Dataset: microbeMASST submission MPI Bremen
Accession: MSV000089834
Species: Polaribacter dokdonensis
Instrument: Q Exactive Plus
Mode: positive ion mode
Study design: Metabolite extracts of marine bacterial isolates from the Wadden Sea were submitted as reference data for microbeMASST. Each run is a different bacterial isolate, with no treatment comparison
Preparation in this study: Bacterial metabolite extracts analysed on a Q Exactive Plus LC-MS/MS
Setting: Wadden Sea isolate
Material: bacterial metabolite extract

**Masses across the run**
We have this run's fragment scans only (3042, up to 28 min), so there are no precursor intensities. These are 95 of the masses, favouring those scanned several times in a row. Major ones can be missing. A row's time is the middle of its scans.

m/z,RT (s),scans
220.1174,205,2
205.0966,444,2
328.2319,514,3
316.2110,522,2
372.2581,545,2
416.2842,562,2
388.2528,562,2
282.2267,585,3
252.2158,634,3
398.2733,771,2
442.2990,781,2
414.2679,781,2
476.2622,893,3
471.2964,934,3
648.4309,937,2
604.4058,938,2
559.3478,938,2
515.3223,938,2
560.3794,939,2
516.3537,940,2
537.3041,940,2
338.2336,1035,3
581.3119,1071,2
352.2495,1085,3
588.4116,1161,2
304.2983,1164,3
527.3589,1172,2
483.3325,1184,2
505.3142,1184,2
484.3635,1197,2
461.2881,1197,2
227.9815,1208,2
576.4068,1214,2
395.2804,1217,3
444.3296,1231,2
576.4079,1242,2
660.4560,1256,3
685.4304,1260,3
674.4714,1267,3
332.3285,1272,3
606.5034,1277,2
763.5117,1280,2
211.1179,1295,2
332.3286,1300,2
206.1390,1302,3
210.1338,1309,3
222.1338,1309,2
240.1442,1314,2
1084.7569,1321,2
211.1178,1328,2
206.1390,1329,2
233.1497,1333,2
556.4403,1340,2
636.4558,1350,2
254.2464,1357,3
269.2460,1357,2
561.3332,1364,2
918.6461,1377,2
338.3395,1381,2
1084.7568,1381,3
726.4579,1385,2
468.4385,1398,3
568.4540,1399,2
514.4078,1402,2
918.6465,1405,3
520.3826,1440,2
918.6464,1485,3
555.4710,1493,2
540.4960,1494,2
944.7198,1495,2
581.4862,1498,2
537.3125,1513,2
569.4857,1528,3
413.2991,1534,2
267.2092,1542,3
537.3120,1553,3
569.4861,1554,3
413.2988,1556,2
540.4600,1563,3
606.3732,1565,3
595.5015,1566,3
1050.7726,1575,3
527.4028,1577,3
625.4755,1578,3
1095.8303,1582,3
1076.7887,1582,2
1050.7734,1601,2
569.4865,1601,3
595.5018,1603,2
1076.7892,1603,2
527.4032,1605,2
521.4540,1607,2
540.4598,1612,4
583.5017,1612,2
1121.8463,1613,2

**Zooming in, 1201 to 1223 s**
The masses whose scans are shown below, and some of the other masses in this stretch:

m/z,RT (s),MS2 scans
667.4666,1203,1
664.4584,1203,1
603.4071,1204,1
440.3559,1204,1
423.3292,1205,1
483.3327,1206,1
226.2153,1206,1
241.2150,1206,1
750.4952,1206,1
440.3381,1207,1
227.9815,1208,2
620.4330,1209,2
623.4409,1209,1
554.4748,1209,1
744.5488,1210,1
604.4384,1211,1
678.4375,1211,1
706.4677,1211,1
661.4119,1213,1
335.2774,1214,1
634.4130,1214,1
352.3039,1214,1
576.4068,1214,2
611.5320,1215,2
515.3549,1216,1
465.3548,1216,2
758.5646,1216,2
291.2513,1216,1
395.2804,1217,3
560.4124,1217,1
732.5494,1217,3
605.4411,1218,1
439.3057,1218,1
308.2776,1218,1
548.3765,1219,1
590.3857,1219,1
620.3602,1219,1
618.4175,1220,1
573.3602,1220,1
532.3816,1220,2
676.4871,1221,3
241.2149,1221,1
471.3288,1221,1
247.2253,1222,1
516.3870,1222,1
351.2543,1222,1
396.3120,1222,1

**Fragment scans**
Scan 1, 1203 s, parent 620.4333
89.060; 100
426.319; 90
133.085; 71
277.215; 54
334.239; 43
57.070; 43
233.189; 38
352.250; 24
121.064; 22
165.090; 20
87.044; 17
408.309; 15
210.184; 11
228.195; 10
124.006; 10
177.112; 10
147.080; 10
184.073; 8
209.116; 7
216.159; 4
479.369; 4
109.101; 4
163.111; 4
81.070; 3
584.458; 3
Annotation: Fragment formulas: 426.319 C24H44NO5+, 277.215 C18H29O2+, 233.189 C16H25O+, 133.085 C6H13O3+, 89.060 C4H9O2+, 57.070 C4H9+. The ion is C32H62NO10+.

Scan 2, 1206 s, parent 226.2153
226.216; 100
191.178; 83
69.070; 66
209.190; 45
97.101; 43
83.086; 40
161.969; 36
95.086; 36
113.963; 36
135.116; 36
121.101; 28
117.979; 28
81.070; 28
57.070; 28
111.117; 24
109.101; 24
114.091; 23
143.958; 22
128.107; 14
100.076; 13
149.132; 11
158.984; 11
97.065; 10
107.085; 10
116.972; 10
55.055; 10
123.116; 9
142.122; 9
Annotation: Assigned product ions: 191.178 C14H23+, 69.070 C5H9+. The ion is C14H28NO+. Likely class: Fatty Acyls.

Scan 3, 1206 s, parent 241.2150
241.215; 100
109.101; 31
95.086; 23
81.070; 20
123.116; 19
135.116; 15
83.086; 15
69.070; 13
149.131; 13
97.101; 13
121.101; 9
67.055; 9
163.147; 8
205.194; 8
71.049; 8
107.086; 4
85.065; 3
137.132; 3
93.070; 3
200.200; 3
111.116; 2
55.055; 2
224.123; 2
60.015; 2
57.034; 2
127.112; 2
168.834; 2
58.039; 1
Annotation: Peaks explained: 123.116 C9H15+, 109.101 C8H13+, 95.086 C7H11+, 81.070 C6H9+. The ion is C15H29O2+.

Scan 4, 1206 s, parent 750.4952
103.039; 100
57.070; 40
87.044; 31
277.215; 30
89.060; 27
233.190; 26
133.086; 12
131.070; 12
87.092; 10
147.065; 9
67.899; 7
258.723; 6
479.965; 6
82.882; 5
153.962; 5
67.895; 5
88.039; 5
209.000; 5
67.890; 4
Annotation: Fragment formulas: 103.039 C4H7O3+, 87.044 C4H7O2+, 57.070 C4H9+. Likely formula C38H68O13 ([M+NH4]+, ion C38H72NO13+).

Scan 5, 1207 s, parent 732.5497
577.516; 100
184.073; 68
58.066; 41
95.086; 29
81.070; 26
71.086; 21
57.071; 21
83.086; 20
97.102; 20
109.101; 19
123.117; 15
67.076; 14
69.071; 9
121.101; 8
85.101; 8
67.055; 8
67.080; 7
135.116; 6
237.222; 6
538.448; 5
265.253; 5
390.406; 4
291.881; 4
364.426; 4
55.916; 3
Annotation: Fragment formulas: 184.073 C5H15NO4P+, 58.066 C3H8N+. Level 3: PC 32:1 | C40H78NO8P | [M+H]+.

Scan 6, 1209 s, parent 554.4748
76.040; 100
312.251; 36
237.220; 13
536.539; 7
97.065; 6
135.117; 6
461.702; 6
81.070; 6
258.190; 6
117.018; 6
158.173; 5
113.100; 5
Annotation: Peaks explained: 97.065 C6H9O+, 76.040 C2H6NO2+. Likely formula C33H63NO5 ([M+H]+, ion C33H64NO5+). Likely class: Carboxylic acids and derivatives.
Possible structures for C33H63NO5 [M+H]+ (probability): Topostin B-553, CCCCCCCCCCCCCC(CC(=O)NCC(=O)O)OC(=O)CCCCCCCCCCCC(C)C 0.13; CC(C)CCCCCCCCCCCC(=O)OC(CCCCCCCCCCC(C)C)CC(=O)NCC(=O)O 0.10; something else 0.77

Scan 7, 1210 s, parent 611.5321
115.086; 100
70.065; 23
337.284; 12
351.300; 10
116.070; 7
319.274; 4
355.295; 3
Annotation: Fragment formulas: 115.086 C5H11N2O+, 70.065 C4H8N+. Likely formula C36H70N2O5 ([M+H]+, ion C36H71N2O5+). Likely class: Carboxylic acids and derivatives.
Possible structures for C36H70N2O5 [M+H]+ (probability): CCCCCCCCCCCCCCCC(=O)OC(CCCCCCC)CCCCCCC(=O)NC(CCCN)C(=O)O 0.09; CCCCCCCCCCCCCCCC(=O)OC(CCCCCCCCCCCC)CC(=O)NC(CCCN)C(=O)O (in silico) 0.06; something else 0.85

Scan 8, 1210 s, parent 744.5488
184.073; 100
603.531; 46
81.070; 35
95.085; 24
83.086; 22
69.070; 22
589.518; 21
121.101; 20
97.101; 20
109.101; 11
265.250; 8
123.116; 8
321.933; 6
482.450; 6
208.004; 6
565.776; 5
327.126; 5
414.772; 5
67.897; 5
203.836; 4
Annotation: Fragment formulas: 184.073 C5H15NO4P+, 95.085 C7H11+, 81.070 C6H9+. The ion is C41H79NO8P+. Likely class: Glycerophospholipids.

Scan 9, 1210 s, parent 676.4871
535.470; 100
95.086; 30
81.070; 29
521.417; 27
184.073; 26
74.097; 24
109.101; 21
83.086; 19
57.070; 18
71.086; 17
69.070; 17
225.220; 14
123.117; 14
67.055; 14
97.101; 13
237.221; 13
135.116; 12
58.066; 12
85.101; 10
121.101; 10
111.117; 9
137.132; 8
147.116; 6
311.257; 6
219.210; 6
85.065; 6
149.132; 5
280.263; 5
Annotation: Assigned product ions: 535.470 C34H63O4+, 521.417 C32H57O5+, 184.073 C5H15NO4P+, 95.086 C7H11+, 81.070 C6H9+, 74.097 C4H12N+. The ion is C36H71NO8P+. Likely class: Glycerophospholipids.

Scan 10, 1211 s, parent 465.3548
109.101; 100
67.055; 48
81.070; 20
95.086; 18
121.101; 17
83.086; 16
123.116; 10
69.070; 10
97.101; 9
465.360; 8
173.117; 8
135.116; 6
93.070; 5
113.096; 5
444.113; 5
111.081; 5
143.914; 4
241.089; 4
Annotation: Ion formula probably C28H49O5+. May be an in-source fragment.

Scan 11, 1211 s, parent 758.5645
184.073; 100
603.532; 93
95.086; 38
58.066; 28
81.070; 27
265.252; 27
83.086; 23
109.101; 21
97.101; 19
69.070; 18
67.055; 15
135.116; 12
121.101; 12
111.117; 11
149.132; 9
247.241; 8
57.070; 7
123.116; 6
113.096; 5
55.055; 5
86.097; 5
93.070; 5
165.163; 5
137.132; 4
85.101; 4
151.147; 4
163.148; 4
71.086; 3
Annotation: Peaks explained: 603.532 C39H71O4+, 184.073 C5H15NO4P+, 95.086 C7H11+, 58.066 C3H8N+. [M+H]+ of PC 34:2, C42H80NO8P (rule-based lipid annotation).

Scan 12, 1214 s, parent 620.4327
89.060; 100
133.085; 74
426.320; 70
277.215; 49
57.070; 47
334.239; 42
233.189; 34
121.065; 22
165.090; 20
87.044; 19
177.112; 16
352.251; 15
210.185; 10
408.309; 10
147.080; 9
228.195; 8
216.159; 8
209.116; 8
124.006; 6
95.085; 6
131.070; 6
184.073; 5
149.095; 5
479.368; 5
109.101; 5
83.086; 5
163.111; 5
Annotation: Assigned ions: 426.320 C24H44NO5+, 277.215 C18H29O2+, 133.085 C6H13O3+, 89.060 C4H9O2+. The ion is C32H62NO10+.

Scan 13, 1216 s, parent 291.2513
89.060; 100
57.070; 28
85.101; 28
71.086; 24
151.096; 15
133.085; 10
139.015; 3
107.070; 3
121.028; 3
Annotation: Assigned product ions: 85.101 C6H13+, 71.086 C5H11+, 57.070 C4H9+. Tentatively 2-[2-(2-decoxyethoxy)ethoxy]ethanol, CCCCCCCCCCOCCOCCOCCO or a related isomer (C16H34O4, [M+H]+). Likely class: Organooxygen compounds.

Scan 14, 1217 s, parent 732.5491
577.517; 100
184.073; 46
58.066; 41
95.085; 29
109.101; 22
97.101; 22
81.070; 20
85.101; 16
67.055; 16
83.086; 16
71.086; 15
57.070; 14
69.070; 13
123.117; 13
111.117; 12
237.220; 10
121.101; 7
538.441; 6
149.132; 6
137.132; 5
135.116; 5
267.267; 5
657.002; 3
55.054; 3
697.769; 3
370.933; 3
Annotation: Fragment formulas: 577.517 C37H69O4+, 184.073 C5H15NO4P+, 95.085 C7H11+, 58.066 C3H8N+. Likely formula C40H78NO8P ([M+H]+, ion C40H79NO8P+). Likely class: Glycerophospholipids.
Possible structures for C40H78NO8P [M+H]+ (probability): PE-NMe(18:0/16:1(9Z)), CCCCCCC=CCCCCCCCC(=O)OC(COC(=O)CCCCCCCCCCCCCCCCC)COP(=O)(O)OCCNC 0.19; PE-NMe(16:1(9Z)/18:0), CCCCCCC=CCCCCCCCC(=O)OCC(COP(=O)(O)OCCNC)OC(=O)CCCCCCCCCCCCCCCCC 0.16; something else 0.65

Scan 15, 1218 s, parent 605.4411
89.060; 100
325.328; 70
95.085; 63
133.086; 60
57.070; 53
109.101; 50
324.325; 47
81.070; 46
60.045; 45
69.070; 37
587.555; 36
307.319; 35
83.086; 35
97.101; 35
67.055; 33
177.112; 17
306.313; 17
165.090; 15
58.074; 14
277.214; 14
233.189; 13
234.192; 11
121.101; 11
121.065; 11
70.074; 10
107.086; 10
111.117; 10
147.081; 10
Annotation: By mass alone: 133.086 C6H13O3+, 109.101 C8H13+, 95.085 C7H11+, 89.060 C4H9O2+, 81.070 C6H9+. Often a marker: 133.086 (polyethylene glycol unit), 89.060 (polyethylene glycol unit); isomers are possible. No confident formula. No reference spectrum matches.

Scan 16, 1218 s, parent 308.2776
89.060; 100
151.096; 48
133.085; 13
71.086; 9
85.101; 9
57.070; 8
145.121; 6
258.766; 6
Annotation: Elutes with scan 13, and together they fit one molecule, C16H34O4, as [M+H]+ there and [M+NH4]+ here. That would make the ion C16H38NO4+.
Possible structures for C16H34O4 [M+NH4]+ (probability): 2-[2-(2-decoxyethoxy)ethoxy]ethanol, CCCCCCCCCCOCCOCCOCCO 0.49; 2-[2-[2-(8-methylnonoxy)ethoxy]ethoxy]ethanol, CC(C)CCCCCCCOCCOCCOCCO 0.14; 2-[2-[2-(3-methylnonoxy)ethoxy]ethoxy]ethanol, CCCCCCC(C)CCOCCOCCOCCO 0.06; 2-[2-[2-(7-methylnonoxy)ethoxy]ethoxy]ethanol, CCC(C)CCCCCCOCCOCCOCCO 0.04; something else 0.27

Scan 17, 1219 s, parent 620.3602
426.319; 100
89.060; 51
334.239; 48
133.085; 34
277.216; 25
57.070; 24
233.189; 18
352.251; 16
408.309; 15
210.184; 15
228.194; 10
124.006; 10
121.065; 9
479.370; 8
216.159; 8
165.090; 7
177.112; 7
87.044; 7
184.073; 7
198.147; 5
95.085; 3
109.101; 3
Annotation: Assigned product ions: 426.319 C24H44NO5+, 277.216 C18H29O2+, 233.189 C16H25O+, 133.085 C6H13O3+, 89.060 C4H9O2+, 57.070 C4H9+. Ion formula probably C30H54NO12+.

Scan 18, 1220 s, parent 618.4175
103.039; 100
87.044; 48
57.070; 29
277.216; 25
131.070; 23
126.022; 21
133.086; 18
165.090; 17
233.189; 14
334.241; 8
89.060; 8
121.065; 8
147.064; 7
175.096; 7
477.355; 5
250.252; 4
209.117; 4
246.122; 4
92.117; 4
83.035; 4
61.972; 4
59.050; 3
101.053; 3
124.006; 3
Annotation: Assigned ions: 103.039 C4H7O3+, 87.044 C4H7O2+. Likely formula C32H56O10 ([M+NH4]+, ion C32H60NO10+).
Possible structures for C32H56O10 [M+NH4]+ (probability): CCOC(=O)COCCOCCOCCOCCOCCOCCOCCOc1ccc(C(C)(C)CC(C)(C)C)cc1 (in silico) 0.08; COC(=O)CCOCCOCCOCCOCCOCCOCCOCCOc1ccc(C(C)(C)CC(C)(C)C)cc1 (in silico) 0.04; something else 0.88

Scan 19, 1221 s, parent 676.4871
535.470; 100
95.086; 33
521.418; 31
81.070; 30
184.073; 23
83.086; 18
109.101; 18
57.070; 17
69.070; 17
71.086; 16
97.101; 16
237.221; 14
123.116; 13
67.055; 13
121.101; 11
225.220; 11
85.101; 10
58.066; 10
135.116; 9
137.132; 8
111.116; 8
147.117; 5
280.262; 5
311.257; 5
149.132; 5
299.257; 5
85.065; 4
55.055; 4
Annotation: Fragment formulas: 535.470 C34H63O4+, 95.086 C7H11+. The ion is C36H71NO8P+. Likely class: Glycerophospholipids.

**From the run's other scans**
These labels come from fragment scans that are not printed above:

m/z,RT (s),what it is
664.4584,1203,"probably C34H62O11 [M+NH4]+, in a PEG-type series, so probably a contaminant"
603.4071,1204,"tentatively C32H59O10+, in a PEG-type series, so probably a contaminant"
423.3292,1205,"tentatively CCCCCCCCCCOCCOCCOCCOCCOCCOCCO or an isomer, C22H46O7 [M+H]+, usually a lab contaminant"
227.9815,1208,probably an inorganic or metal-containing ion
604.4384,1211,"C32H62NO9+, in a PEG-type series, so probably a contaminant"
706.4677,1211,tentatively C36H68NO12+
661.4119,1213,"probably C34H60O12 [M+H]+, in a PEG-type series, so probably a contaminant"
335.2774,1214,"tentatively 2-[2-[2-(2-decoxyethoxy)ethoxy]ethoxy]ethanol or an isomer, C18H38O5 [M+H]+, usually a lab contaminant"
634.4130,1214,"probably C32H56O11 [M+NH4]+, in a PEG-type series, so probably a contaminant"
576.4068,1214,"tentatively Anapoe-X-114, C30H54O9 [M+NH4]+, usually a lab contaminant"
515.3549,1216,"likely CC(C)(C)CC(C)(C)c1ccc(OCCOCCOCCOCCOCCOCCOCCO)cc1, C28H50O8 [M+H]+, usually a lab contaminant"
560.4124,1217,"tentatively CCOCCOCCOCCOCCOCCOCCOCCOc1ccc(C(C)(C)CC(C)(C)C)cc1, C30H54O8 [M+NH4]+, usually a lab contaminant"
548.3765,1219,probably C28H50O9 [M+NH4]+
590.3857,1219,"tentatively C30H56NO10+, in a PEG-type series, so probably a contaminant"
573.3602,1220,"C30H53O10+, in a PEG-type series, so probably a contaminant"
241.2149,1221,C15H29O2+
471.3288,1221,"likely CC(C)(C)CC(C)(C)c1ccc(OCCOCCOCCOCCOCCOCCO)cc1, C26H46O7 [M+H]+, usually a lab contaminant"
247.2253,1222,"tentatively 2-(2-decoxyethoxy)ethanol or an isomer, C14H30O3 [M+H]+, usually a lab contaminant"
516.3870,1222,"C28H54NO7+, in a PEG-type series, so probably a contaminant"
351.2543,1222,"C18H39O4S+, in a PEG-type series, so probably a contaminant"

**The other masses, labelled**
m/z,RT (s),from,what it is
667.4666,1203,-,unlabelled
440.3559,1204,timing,"probably [M+NH4]+ of the molecule that gives 423.3292 (tentatively CCCCCCCCCCOCCOCCOCCOCCOCCOCCO or an isomer), usually a lab contaminant"
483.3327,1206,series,"probably a PEG-type polymer or detergent, in a series 44.026 Da apart in neutral mass"
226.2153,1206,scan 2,C14H28NO+
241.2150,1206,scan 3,C15H29O2+
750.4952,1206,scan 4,probably C38H68O13 [M+NH4]+
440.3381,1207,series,"probably a PEG-type polymer or detergent, in a series 44.026 Da apart in neutral mass"
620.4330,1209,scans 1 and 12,"C32H62NO10+, in a PEG-type series, so probably a contaminant"
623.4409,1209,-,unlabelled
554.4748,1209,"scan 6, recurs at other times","probably C33H63NO5 [M+H]+ (perhaps background, or a peak's tail)"
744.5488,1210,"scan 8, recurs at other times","C41H79NO8P+ (perhaps background, or a peak's tail)"
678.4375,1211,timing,"probably [M+NH4]+ of the molecule that gives 661.4119 (C34H60O12), in a PEG-type series, so probably a contaminant"
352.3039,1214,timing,"probably [M+NH4]+ of the molecule that gives 335.2774 (C18H38O5), usually a lab contaminant"
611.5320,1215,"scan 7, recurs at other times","probably C36H70N2O5 [M+H]+ (perhaps background, or a peak's tail)"
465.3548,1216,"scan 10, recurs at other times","tentatively C28H49O5+ (perhaps background, or a peak's tail)"
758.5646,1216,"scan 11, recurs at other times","PC 34:2, C42H80NO8P [M+H]+ (perhaps background, or a peak's tail)"
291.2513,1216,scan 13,"tentatively 2-[2-(2-decoxyethoxy)ethoxy]ethanol or an isomer, C16H34O4 [M+H]+, usually a lab contaminant"
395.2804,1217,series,"probably a PEG-type polymer or detergent, in a series 44.026 Da apart in neutral mass"
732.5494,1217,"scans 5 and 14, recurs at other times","PC 32:1, C40H78NO8P [M+H]+ (perhaps background, or a peak's tail)"
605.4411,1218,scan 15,unlabelled
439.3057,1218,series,"probably a PEG-type polymer or detergent, in a series 44.026 Da apart in neutral mass"
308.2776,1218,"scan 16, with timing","probably [M+NH4]+ of the molecule that gives 291.2513 (tentatively 2-[2-(2-decoxyethoxy)ethoxy]ethanol or an isomer), usually a lab contaminant"
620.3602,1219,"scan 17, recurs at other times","tentatively C30H54NO12+ (perhaps background, or a peak's tail)"
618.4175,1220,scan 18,probably C32H56O10 [M+NH4]+
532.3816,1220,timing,"probably [M+NH4]+ of the molecule that gives 515.3549 (C28H50O8), usually a lab contaminant"
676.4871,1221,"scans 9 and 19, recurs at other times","C36H71NO8P+ (perhaps background, or a peak's tail)"
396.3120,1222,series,"probably a PEG-type polymer or detergent, in a series 44.026 Da apart in neutral mass"

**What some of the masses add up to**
- At 1205 s, 2 masses probably come from one molecule, tentatively CCCCCCCCCCOCCOCCOCCOCCOCCOCCO or an isomer (C22H46O7), usually a lab contaminant: 423.3292 [M+H]+ and 440.3559 [M+NH4]+.
- At 1213 s, 2 masses probably come from one molecule, C34H60O12, in a PEG-type series, so probably a contaminant: 661.4119 [M+H]+ and 678.4375 [M+NH4]+.
- At 1214 s, 2 masses probably come from one molecule, tentatively 2-[2-[2-(2-decoxyethoxy)ethoxy]ethoxy]ethanol or an isomer (C18H38O5), usually a lab contaminant: 335.2774 [M+H]+ and 352.3039 [M+NH4]+.
- At 1216 s, 2 masses probably come from one molecule, likely CC(C)(C)CC(C)(C)c1ccc(OCCOCCOCCOCCOCCOCCOCCO)cc1 (C28H50O8), usually a lab contaminant: 515.3549 [M+H]+ and 532.3816 [M+NH4]+.
- At 1216 s, 2 masses probably come from one molecule, tentatively 2-[2-(2-decoxyethoxy)ethoxy]ethanol or an isomer (C16H34O4), usually a lab contaminant: 291.2513 [M+H]+ and 308.2776 [M+NH4]+.